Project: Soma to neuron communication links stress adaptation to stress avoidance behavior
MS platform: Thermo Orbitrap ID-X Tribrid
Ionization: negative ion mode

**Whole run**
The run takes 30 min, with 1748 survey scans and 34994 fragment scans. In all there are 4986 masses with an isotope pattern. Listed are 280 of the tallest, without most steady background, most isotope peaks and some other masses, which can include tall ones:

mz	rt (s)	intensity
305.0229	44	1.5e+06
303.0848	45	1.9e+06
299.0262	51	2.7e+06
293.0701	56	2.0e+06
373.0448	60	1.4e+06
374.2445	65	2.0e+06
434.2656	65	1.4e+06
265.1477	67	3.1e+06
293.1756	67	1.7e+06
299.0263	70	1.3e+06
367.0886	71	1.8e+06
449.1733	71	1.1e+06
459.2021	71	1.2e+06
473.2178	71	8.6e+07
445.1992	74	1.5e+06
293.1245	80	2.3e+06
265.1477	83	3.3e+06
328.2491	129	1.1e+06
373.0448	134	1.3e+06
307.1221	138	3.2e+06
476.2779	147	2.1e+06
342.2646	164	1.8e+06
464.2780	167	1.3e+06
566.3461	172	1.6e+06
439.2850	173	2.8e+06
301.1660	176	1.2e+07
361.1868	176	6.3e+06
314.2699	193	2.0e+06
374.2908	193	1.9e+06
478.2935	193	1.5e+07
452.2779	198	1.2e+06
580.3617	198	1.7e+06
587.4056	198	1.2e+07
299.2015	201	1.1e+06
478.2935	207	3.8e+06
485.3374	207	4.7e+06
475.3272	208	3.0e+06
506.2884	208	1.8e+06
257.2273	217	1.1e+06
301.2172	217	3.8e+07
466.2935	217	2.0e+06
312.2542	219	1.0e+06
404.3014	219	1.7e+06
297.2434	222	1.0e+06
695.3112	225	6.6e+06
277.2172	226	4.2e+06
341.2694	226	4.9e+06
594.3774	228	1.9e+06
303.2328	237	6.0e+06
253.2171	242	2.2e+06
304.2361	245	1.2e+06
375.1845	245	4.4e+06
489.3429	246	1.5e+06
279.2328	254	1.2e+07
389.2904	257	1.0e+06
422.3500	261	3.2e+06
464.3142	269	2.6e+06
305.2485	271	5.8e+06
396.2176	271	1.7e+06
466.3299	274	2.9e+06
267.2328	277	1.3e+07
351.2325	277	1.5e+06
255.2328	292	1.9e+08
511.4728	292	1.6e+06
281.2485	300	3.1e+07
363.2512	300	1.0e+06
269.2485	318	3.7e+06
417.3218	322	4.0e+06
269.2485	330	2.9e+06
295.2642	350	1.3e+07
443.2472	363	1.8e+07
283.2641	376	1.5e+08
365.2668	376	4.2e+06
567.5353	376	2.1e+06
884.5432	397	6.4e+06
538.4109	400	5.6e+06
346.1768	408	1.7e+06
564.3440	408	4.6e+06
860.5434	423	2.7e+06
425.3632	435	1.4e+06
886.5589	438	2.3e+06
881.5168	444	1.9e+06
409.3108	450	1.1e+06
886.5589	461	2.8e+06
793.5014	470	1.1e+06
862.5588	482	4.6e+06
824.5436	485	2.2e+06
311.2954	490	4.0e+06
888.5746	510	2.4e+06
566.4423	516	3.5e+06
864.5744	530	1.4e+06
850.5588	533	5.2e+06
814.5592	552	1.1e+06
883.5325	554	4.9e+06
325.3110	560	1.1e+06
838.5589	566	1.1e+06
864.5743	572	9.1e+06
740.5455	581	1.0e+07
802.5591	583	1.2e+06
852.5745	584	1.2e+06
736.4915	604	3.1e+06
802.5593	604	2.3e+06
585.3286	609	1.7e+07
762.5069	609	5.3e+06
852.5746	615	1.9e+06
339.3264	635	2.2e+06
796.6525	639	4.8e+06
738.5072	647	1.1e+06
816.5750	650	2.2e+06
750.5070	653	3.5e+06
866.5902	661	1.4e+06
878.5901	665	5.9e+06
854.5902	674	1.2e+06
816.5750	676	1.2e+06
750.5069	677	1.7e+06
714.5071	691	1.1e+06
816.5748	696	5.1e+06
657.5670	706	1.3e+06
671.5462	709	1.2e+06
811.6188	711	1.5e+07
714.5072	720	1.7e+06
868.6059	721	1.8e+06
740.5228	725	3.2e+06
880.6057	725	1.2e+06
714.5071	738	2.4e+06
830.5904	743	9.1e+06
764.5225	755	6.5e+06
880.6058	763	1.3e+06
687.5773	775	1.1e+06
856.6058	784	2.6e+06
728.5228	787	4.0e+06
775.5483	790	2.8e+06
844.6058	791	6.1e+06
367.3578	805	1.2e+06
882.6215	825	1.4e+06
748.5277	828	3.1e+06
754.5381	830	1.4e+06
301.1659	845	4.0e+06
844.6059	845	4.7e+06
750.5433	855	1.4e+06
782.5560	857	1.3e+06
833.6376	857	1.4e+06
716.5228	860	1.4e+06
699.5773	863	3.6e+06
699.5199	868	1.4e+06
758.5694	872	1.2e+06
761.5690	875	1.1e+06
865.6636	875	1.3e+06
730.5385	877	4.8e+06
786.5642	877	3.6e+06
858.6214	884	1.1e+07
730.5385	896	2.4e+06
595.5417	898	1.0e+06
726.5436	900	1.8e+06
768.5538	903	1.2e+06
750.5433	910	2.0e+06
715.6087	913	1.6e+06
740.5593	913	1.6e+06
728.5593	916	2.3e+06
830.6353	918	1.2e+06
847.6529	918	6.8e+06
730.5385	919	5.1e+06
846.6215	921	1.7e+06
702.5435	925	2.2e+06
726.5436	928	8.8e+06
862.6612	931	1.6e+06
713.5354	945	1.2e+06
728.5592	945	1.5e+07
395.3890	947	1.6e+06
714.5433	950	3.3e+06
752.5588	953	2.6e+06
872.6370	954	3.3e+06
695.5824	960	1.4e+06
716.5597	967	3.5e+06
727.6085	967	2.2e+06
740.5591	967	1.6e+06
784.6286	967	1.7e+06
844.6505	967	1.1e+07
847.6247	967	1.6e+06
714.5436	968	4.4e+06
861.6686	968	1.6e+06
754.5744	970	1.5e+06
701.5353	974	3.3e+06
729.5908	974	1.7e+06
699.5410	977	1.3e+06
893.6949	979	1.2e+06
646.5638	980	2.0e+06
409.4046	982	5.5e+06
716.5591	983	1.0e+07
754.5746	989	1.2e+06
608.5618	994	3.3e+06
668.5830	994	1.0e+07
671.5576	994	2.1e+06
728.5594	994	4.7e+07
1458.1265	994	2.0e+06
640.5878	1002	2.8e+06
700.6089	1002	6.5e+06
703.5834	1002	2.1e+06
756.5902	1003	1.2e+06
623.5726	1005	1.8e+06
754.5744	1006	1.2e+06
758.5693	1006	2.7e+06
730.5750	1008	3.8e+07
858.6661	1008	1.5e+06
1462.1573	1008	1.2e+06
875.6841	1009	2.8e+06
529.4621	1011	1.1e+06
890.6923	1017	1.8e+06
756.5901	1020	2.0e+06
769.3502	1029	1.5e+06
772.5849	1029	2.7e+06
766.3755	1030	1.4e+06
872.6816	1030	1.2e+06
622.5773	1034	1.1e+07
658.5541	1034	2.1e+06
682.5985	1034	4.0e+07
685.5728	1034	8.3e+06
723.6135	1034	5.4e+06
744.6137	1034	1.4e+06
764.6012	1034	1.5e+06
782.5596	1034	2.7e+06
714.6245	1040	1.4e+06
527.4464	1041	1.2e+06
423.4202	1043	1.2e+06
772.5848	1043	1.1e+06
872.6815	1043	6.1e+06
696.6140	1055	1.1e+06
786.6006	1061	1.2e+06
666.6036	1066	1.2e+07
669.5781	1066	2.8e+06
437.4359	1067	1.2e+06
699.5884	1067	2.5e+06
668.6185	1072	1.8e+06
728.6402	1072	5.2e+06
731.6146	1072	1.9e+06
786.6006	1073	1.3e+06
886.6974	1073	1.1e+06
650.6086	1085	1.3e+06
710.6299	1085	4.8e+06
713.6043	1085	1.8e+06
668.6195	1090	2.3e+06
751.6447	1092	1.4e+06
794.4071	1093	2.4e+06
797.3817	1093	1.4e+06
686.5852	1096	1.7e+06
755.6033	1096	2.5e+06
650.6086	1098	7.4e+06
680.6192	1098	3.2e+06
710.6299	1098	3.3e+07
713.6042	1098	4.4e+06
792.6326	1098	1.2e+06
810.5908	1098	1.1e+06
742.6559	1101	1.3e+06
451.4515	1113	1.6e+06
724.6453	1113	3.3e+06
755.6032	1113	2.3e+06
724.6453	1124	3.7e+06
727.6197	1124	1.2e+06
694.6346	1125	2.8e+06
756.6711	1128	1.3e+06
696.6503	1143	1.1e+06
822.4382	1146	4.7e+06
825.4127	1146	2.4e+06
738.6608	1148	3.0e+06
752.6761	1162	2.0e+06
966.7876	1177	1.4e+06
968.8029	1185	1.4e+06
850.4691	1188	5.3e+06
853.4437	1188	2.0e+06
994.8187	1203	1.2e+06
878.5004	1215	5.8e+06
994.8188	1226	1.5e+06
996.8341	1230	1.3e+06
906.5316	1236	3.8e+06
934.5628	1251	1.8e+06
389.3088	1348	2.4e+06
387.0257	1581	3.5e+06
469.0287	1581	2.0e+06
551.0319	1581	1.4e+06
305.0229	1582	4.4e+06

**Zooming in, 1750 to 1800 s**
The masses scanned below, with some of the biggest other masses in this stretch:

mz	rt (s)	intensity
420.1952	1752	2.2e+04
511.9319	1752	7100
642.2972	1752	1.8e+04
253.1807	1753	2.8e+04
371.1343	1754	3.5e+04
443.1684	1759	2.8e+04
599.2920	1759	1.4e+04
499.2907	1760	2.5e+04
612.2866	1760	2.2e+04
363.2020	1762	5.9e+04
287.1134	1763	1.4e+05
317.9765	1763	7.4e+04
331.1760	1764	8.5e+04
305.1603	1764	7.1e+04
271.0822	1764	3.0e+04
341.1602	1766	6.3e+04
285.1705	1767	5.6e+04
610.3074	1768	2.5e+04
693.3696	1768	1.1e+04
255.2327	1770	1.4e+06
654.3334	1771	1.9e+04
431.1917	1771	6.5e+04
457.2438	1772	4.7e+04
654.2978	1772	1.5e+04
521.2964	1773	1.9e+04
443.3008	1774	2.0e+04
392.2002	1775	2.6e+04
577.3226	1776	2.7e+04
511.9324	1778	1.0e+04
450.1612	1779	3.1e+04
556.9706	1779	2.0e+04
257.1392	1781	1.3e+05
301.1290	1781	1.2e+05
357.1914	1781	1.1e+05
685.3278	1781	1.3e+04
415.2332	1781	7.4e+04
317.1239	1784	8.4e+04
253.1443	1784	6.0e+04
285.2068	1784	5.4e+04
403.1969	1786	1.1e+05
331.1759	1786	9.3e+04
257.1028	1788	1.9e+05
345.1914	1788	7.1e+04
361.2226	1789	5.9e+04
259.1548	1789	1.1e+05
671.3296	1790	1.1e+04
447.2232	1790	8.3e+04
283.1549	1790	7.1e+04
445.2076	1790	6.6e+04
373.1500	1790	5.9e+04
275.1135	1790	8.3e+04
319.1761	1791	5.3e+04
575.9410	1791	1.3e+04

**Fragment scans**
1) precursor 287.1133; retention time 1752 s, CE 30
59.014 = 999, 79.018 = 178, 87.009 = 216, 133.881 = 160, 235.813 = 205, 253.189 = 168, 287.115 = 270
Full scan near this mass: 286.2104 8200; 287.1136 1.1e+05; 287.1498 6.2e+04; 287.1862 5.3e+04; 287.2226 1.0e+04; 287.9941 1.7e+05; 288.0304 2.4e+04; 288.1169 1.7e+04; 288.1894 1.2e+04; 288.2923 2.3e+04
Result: Best ion formula, uncertain: C13H19O7-. A better scan would help confirm this. The spectrum may be mixed.
Peak formulas, by exact mass:
  59.014 C2H3O2-
  87.009 C3H3O3-
  287.115 C13H19O7- (precursor)

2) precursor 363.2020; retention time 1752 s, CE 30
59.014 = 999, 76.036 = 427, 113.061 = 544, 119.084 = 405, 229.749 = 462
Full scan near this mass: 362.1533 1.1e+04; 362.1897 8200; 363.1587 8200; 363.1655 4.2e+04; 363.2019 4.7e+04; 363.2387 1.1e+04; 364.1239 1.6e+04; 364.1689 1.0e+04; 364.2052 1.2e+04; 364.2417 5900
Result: Best ion formula, uncertain: C17H31O8-. The spectrum may be mixed.
Peak formulas, by exact mass:
  59.014 C2H3O2-
  113.061 C6H9O2-

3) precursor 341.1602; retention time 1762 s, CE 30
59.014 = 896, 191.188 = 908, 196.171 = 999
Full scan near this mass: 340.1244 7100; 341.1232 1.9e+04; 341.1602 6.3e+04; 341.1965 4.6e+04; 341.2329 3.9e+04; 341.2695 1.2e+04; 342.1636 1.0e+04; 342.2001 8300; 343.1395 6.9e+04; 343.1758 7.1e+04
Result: Best ion formula, uncertain: C17H25O7-. A better scan would help confirm this. The spectrum may be mixed.

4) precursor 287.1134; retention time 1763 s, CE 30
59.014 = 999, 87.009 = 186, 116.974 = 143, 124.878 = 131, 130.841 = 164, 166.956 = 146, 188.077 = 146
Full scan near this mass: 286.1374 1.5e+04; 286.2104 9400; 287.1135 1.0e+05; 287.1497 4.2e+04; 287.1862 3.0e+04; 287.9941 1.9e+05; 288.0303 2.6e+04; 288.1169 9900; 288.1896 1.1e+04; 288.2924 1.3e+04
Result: Ion formula C13H19O7-; adduct and structure open. A better scan would help confirm this.
Peak formulas, by exact mass:
  59.014 C2H3O2-
  87.009 C3H3O3-

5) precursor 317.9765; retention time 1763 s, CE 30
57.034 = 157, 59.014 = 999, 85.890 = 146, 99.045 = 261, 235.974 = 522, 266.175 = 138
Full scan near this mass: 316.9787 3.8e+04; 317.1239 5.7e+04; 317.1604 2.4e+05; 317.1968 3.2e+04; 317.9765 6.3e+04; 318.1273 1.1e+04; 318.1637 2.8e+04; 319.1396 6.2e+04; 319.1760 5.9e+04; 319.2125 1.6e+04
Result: Reads as salt cluster ion (C6H11NO8PNaK-). A better scan would help confirm this. The spectrum may be mixed.

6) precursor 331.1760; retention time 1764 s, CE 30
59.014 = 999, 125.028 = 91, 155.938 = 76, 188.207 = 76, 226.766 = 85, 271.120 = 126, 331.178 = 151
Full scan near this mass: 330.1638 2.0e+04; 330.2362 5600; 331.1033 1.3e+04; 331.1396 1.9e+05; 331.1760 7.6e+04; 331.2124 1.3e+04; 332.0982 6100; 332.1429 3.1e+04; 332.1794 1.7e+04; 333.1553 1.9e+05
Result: Ion formula C16H27O7-; adduct and structure open. A better scan would help confirm this. The spectrum may be mixed.
Peak formulas, by exact mass:
  59.014 C2H3O2-
  271.120 C13H19O6- (C3H8O lost)
  331.178 C16H27O7- (precursor)

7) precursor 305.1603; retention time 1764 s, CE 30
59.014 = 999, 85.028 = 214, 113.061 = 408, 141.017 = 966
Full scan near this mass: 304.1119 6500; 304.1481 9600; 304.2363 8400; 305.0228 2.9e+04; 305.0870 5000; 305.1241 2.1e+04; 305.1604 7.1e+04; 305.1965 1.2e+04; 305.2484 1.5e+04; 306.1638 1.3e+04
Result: Best ion formula, uncertain: C14H25O7-. A better scan would help confirm this. The spectrum may be mixed.
Peak formulas, by exact mass:
  59.014 C2H3O2-
  113.061 C6H9O2- (C8H16O5 lost)

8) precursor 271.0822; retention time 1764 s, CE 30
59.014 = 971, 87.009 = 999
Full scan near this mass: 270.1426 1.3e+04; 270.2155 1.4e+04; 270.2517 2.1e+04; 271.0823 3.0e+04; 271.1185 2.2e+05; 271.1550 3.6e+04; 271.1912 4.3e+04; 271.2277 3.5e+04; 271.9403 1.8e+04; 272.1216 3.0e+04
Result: Ion formula C12H15O7-; adduct and structure open.
Peak formulas, by exact mass:
  59.014 C2H3O2-
  87.009 C3H3O3- (C9H12O4 lost)

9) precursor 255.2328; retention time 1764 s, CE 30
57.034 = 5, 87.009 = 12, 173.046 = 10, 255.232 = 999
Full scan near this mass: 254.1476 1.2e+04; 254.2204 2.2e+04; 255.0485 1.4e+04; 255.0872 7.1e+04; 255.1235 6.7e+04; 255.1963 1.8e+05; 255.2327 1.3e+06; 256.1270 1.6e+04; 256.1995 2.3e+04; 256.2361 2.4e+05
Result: Best ion formula, uncertain: C16H31O2-. A better scan would help confirm this.

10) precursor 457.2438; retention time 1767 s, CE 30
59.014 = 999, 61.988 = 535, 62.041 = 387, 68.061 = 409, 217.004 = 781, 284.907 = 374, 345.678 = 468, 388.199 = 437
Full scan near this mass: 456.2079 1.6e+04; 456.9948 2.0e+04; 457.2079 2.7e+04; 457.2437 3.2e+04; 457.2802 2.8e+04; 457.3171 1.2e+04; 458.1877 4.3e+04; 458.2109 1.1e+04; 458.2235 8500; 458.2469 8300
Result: Best ion formula, uncertain: C23H37O9-. This ion alone may not settle the call. Some main peaks are unassigned, so the spectrum may be mixed. The spectrum may be mixed.

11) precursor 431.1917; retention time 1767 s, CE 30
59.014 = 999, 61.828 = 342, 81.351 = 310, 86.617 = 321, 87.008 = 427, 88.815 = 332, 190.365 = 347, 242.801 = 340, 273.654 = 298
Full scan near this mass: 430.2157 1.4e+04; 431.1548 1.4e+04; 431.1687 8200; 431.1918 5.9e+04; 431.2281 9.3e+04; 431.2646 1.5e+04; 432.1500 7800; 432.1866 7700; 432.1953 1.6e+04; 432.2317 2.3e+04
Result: Ion formula C20H31O10-; adduct and structure open. Some main peaks are unassigned, so the spectrum may be mixed. The spectrum may be mixed.

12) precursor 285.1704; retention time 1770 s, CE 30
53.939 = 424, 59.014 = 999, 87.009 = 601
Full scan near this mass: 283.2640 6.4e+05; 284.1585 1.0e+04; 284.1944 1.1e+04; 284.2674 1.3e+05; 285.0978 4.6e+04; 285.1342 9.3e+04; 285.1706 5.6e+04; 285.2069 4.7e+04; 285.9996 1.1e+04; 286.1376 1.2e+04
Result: Ion formula C15H25O5-; adduct and structure open.
Peak formulas, by exact mass:
  59.014 C2H3O2-
  87.009 C3H3O3- (C12H22O2 lost)

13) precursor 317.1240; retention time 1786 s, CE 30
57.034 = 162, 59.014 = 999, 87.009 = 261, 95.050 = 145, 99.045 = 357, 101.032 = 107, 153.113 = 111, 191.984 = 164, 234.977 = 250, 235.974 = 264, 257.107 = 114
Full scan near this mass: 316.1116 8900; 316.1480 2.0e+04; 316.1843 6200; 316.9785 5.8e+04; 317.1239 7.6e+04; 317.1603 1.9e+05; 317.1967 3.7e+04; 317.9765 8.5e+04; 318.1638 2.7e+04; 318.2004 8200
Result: Best ion formula, uncertain: C14H21O8-. This ion alone may not settle the call. The spectrum may be mixed.
Peak formulas, by exact mass:
  57.034 C3H5O-
  59.014 C2H3O2-
  87.009 C3H3O3-
  95.050 C6H7O-
  99.045 C5H7O2-

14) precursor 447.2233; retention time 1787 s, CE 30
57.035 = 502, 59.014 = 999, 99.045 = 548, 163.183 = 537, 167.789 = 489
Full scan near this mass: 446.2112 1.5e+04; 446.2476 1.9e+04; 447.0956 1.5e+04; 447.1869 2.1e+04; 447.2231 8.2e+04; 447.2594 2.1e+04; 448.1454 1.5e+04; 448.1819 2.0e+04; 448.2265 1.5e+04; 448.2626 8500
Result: Ion formula C21H35O10-; adduct and structure open. A better scan would help confirm this.
Peak formulas, by exact mass:
  57.035 C3H5O-
  59.014 C2H3O2-
  99.045 C5H7O2-

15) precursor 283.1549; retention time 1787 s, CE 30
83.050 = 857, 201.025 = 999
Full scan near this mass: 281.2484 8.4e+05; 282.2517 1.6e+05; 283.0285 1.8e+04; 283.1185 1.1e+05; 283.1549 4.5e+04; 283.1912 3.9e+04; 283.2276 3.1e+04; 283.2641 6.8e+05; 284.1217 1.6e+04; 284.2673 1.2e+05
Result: Ion formula C15H23O5-; adduct and structure open. A better scan would help confirm this. The spectrum may be mixed.

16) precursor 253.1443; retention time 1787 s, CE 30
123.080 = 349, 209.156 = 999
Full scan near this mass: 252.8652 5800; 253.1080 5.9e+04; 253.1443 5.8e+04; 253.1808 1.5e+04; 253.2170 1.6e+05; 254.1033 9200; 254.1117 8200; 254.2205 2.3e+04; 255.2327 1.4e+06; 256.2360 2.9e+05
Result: Ion formula C14H21O4-; adduct and structure open. A better scan would help confirm this. The spectrum may be mixed.

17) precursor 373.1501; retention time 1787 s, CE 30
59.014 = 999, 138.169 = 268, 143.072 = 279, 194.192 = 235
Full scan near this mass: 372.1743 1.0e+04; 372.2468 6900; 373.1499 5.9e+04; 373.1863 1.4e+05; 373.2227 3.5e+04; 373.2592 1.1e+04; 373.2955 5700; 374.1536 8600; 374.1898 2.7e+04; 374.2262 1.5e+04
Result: Best ion formula, uncertain: C17H25O9-. The spectrum may be mixed.
Peak formulas, by exact mass:
  59.014 C2H3O2-
  143.072 C7H11O3-

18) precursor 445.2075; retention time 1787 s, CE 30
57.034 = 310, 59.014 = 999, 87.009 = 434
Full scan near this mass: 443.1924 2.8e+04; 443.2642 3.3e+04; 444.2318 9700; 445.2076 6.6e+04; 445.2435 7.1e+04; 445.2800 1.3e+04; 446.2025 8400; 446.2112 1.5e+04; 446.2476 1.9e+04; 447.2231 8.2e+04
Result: Best ion formula, uncertain: C21H33O10-. A better scan would help confirm this. The spectrum may be mixed.
Peak formulas, by exact mass:
  57.034 C3H5O-
  59.014 C2H3O2-
  87.009 C3H3O3-

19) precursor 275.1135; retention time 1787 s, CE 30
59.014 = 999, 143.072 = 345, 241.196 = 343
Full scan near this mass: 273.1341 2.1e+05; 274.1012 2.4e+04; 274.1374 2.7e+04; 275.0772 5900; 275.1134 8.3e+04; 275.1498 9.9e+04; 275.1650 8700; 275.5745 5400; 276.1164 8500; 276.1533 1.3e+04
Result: Ion formula C12H19O7-; adduct and structure open. A better scan would help confirm this. The spectrum may be mixed.
Peak formulas, by exact mass:
  59.014 C2H3O2-

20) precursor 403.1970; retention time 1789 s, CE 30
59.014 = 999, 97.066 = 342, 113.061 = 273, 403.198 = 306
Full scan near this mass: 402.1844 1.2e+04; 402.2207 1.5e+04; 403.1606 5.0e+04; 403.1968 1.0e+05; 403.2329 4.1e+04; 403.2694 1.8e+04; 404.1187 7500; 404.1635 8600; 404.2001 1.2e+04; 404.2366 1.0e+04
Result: Ion formula C19H31O9-; adduct and structure open.
Peak formulas, by exact mass:
  59.014 C2H3O2-
  97.066 C6H9O-
  113.061 C6H9O2-
  403.198 C19H31O9- (precursor)

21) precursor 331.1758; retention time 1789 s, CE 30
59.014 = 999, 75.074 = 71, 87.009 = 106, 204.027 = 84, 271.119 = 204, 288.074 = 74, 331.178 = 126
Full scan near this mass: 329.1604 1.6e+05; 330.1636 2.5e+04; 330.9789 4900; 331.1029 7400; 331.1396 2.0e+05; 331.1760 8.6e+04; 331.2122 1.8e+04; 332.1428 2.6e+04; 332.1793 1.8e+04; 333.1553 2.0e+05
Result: Ion formula C16H27O7-; adduct and structure open.
Peak formulas, by exact mass:
  59.014 C2H3O2-
  87.009 C3H3O3-
  271.119 C13H19O6- (C3H8O lost)
  331.178 C16H27O7- (precursor)

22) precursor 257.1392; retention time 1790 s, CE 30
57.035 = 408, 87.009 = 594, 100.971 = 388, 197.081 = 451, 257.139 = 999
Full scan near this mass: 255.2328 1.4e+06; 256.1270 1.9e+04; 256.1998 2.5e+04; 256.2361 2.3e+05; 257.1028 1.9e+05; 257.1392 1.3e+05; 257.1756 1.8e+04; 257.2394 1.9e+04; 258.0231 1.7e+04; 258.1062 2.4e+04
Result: Ion formula C13H21O5-; adduct and structure open.
Peak formulas, by exact mass:
  57.035 C3H5O-
  87.009 C3H3O3- (C10H18O2 lost)
  257.139 C13H21O5- (precursor)

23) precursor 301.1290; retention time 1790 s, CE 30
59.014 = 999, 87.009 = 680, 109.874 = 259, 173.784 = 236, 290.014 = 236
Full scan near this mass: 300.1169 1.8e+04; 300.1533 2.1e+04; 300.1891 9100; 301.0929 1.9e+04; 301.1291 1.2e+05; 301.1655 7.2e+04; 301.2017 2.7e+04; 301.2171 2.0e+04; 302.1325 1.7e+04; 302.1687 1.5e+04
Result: Ion formula C14H21O7-; adduct and structure open.
Peak formulas, by exact mass:
  59.014 C2H3O2-
  87.009 C3H3O3-

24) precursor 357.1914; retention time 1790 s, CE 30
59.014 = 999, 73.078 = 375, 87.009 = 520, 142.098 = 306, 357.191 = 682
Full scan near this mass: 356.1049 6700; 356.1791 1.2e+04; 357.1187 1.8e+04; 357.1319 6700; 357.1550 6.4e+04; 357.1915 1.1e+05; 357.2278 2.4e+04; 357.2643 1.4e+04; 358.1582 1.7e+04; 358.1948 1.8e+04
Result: Ion formula C18H29O7-; adduct and structure open.
Peak formulas, by exact mass:
  59.014 C2H3O2-
  87.009 C3H3O3-
  357.191 C18H29O7- (precursor)

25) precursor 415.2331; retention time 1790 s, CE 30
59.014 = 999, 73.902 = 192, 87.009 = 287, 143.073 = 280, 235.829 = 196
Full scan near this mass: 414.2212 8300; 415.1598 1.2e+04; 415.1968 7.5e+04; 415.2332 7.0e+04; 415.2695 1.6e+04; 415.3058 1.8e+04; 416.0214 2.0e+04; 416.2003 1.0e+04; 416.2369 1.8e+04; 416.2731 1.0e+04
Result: Ion formula C21H35O8-; adduct and structure open.
Peak formulas, by exact mass:
  59.014 C2H3O2-
  87.009 C3H3O3-

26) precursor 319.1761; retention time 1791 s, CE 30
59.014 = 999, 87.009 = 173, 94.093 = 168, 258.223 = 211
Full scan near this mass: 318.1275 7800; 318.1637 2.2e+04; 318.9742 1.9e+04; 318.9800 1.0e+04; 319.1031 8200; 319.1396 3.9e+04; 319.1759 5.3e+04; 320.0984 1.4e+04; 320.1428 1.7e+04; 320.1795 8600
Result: Ion formula C15H27O7-; adduct and structure open.
Peak formulas, by exact mass:
  59.014 C2H3O2-
  87.009 C3H3O3-

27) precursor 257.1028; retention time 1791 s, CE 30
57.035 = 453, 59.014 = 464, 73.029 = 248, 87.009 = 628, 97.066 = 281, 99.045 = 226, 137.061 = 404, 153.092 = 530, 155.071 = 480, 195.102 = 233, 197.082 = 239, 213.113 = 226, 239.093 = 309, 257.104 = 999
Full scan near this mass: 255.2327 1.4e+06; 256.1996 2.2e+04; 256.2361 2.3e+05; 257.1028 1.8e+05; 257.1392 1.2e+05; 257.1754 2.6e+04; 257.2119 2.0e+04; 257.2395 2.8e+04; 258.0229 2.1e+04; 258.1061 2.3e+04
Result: Ion formula C12H17O6-; adduct and structure open.
Peak formulas, by exact mass:
  57.035 C3H5O-
  59.014 C2H3O2- (C10H14O4 lost)
  73.029 C3H5O2- (C9H12O4 lost)
  87.009 C3H3O3- (C9H14O3 lost)
  97.066 C6H9O- (C6H8O5 lost)
  99.045 C5H7O2- (C7H10O4 lost)
  137.061 C8H9O2- (C4H8O4 lost)
  153.092 C9H13O2- (C3H4O4 lost)
  155.071 C8H11O3- (C4H6O3 lost)
  195.102 C11H15O3- (CH2O3 lost)
  197.082 C10H13O4- (C2H4O2 lost)
  213.113 C11H17O4- (CO2 lost)
  239.093 C12H15O5- (H2O lost)
  257.104 C12H17O6- (precursor)

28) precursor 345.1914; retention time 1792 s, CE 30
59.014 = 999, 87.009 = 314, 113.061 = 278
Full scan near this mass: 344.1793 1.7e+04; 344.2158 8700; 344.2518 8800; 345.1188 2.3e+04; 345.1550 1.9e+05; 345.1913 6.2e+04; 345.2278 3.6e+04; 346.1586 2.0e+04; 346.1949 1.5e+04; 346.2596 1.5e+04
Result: Ion formula C17H29O7-; adduct and structure open.
Peak formulas, by exact mass:
  59.014 C2H3O2-
  87.009 C3H3O3-
  113.061 C6H9O2-

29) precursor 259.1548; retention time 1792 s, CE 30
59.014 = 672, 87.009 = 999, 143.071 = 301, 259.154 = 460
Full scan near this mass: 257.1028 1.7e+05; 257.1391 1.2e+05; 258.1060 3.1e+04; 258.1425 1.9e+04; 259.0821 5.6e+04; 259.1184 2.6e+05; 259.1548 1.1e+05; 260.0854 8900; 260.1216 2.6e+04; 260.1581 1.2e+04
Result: Ion formula C13H23O5-; adduct and structure open.
Peak formulas, by exact mass:
  59.014 C2H3O2-
  87.009 C3H3O3- (C10H20O2 lost)
  143.071 C7H11O3- (C6H12O2 lost)
  259.154 C13H23O5- (precursor)

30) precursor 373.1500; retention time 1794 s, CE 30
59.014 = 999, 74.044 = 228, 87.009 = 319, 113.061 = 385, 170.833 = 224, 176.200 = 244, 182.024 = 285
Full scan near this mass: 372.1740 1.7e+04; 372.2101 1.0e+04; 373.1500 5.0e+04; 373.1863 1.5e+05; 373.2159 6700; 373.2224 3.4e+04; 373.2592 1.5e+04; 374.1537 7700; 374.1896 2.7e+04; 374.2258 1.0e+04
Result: Ion formula C17H25O9-; adduct and structure open.
Peak formulas, by exact mass:
  59.014 C2H3O2-
  87.009 C3H3O3-
  113.061 C6H9O2-

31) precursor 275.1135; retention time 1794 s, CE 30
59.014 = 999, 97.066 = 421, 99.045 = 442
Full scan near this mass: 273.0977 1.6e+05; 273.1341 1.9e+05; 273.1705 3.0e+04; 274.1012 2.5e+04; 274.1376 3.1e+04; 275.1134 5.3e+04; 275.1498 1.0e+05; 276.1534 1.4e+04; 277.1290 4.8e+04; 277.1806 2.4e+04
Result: Ion formula C12H19O7-; adduct and structure open.
Peak formulas, by exact mass:
  59.014 C2H3O2-
  97.066 C6H9O- (C6H10O6 lost)
  99.045 C5H7O2- (C7H12O5 lost)

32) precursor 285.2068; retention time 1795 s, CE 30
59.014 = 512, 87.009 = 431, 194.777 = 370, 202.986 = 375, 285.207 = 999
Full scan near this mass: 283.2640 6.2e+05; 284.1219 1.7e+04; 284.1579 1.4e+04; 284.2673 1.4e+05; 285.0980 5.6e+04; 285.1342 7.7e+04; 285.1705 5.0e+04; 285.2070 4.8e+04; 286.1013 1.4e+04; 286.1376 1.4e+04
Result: Ion formula C16H29O4-; adduct and structure open.
Peak formulas, by exact mass:
  59.014 C2H3O2-
  87.009 C3H3O3- (C13H26O lost)
  285.207 C16H29O4- (precursor)

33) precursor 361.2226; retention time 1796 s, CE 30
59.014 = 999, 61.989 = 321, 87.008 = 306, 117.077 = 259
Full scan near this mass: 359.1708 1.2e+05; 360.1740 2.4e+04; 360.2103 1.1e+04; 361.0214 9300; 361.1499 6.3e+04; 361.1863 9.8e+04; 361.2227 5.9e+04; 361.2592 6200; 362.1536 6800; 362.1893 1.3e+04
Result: Ion formula C18H33O7-; adduct and structure open.
Peak formulas, by exact mass:
  59.014 C2H3O2-
  87.008 C3H3O3-

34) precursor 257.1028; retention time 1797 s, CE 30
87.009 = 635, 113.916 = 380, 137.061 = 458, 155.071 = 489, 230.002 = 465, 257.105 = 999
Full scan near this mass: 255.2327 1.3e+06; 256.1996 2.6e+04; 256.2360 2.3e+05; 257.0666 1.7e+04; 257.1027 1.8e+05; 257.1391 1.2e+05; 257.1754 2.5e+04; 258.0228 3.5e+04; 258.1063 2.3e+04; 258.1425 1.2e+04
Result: Ion formula C12H17O6-; adduct and structure open.
Peak formulas, by exact mass:
  87.009 C3H3O3- (C9H14O3 lost)
  137.061 C8H9O2- (C4H8O4 lost)
  155.071 C8H11O3- (C4H6O3 lost)
  257.105 C12H17O6- (precursor)

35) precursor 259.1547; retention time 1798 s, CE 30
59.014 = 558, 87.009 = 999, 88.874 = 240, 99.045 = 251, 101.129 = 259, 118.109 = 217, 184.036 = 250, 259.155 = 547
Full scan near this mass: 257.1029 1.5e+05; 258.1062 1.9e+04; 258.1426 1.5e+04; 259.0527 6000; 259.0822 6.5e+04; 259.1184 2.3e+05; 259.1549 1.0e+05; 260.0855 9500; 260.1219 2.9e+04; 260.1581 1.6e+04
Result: Ion formula C13H23O5-; adduct and structure open.
Peak formulas, by exact mass:
  59.014 C2H3O2-
  87.009 C3H3O3- (C10H20O2 lost)
  99.045 C5H7O2- (C8H16O3 lost)
  259.155 C13H23O5- (precursor)

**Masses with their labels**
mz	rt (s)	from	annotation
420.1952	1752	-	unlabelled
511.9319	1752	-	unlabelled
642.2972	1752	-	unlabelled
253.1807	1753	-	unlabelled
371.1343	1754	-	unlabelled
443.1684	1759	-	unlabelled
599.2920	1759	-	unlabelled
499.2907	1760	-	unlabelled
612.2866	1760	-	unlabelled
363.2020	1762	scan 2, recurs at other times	tentatively C17H31O8- (the spectrum may be mixed) (perhaps background, or a peak's tail)
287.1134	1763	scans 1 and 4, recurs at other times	tentatively C13H19O7- (the spectrum may be mixed) (perhaps background, or a peak's tail)
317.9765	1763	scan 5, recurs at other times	probably a salt cluster ion (perhaps background, or a peak's tail)
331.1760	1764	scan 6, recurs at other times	probably C16H27O7- (the spectrum may be mixed) (perhaps background, or a peak's tail)
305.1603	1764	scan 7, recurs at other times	tentatively C14H25O7- (the spectrum may be mixed) (perhaps background, or a peak's tail)
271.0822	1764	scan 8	C12H15O7-
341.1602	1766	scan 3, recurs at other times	tentatively C17H25O7- (the spectrum may be mixed) (perhaps background, or a peak's tail)
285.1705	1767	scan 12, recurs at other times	C15H25O5- (perhaps background, or a peak's tail)
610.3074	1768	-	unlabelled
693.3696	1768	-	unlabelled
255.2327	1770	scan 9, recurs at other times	tentatively C16H31O2- (perhaps background, or a peak's tail)
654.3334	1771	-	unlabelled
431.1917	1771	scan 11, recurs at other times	probably C20H31O10- (the spectrum may be mixed) (perhaps background, or a peak's tail)
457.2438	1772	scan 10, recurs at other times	tentatively C23H37O9- (the spectrum may be mixed) (perhaps background, or a peak's tail)
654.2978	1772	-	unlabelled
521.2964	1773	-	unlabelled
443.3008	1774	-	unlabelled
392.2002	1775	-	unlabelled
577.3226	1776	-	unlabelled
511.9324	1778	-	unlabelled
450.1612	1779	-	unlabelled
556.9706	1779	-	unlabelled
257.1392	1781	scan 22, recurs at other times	C13H21O5- (perhaps background, or a peak's tail)
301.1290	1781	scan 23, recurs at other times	C14H21O7- (perhaps background, or a peak's tail)
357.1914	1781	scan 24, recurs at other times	C18H29O7- (perhaps background, or a peak's tail)
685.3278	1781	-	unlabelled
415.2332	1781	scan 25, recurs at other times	C21H35O8- (perhaps background, or a peak's tail)
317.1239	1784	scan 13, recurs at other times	tentatively C14H21O8- (the spectrum may be mixed) (perhaps background, or a peak's tail)
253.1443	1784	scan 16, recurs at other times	probably C14H21O4- (the spectrum may be mixed) (perhaps background, or a peak's tail)
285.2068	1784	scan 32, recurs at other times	C16H29O4- (perhaps background, or a peak's tail)
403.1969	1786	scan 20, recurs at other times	C19H31O9- (perhaps background, or a peak's tail)
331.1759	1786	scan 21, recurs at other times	C16H27O7- (perhaps background, or a peak's tail)
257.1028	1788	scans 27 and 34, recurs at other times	C12H17O6- (perhaps background, or a peak's tail)
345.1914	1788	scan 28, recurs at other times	C17H29O7- (perhaps background, or a peak's tail)
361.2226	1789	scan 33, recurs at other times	C18H33O7- (perhaps background, or a peak's tail)
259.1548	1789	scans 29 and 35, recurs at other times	C13H23O5- (perhaps background, or a peak's tail)
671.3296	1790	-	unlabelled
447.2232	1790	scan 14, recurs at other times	probably C21H35O10- (perhaps background, or a peak's tail)
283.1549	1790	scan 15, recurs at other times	probably C15H23O5- (the spectrum may be mixed) (perhaps background, or a peak's tail)
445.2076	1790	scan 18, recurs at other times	tentatively C21H33O10- (the spectrum may be mixed) (perhaps background, or a peak's tail)
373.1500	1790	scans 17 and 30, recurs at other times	tentatively C17H25O9- (the spectrum may be mixed) (perhaps background, or a peak's tail)
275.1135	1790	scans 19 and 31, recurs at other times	probably C12H19O7- (the spectrum may be mixed) (perhaps background, or a peak's tail)
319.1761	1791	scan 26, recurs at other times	C15H27O7- (perhaps background, or a peak's tail)
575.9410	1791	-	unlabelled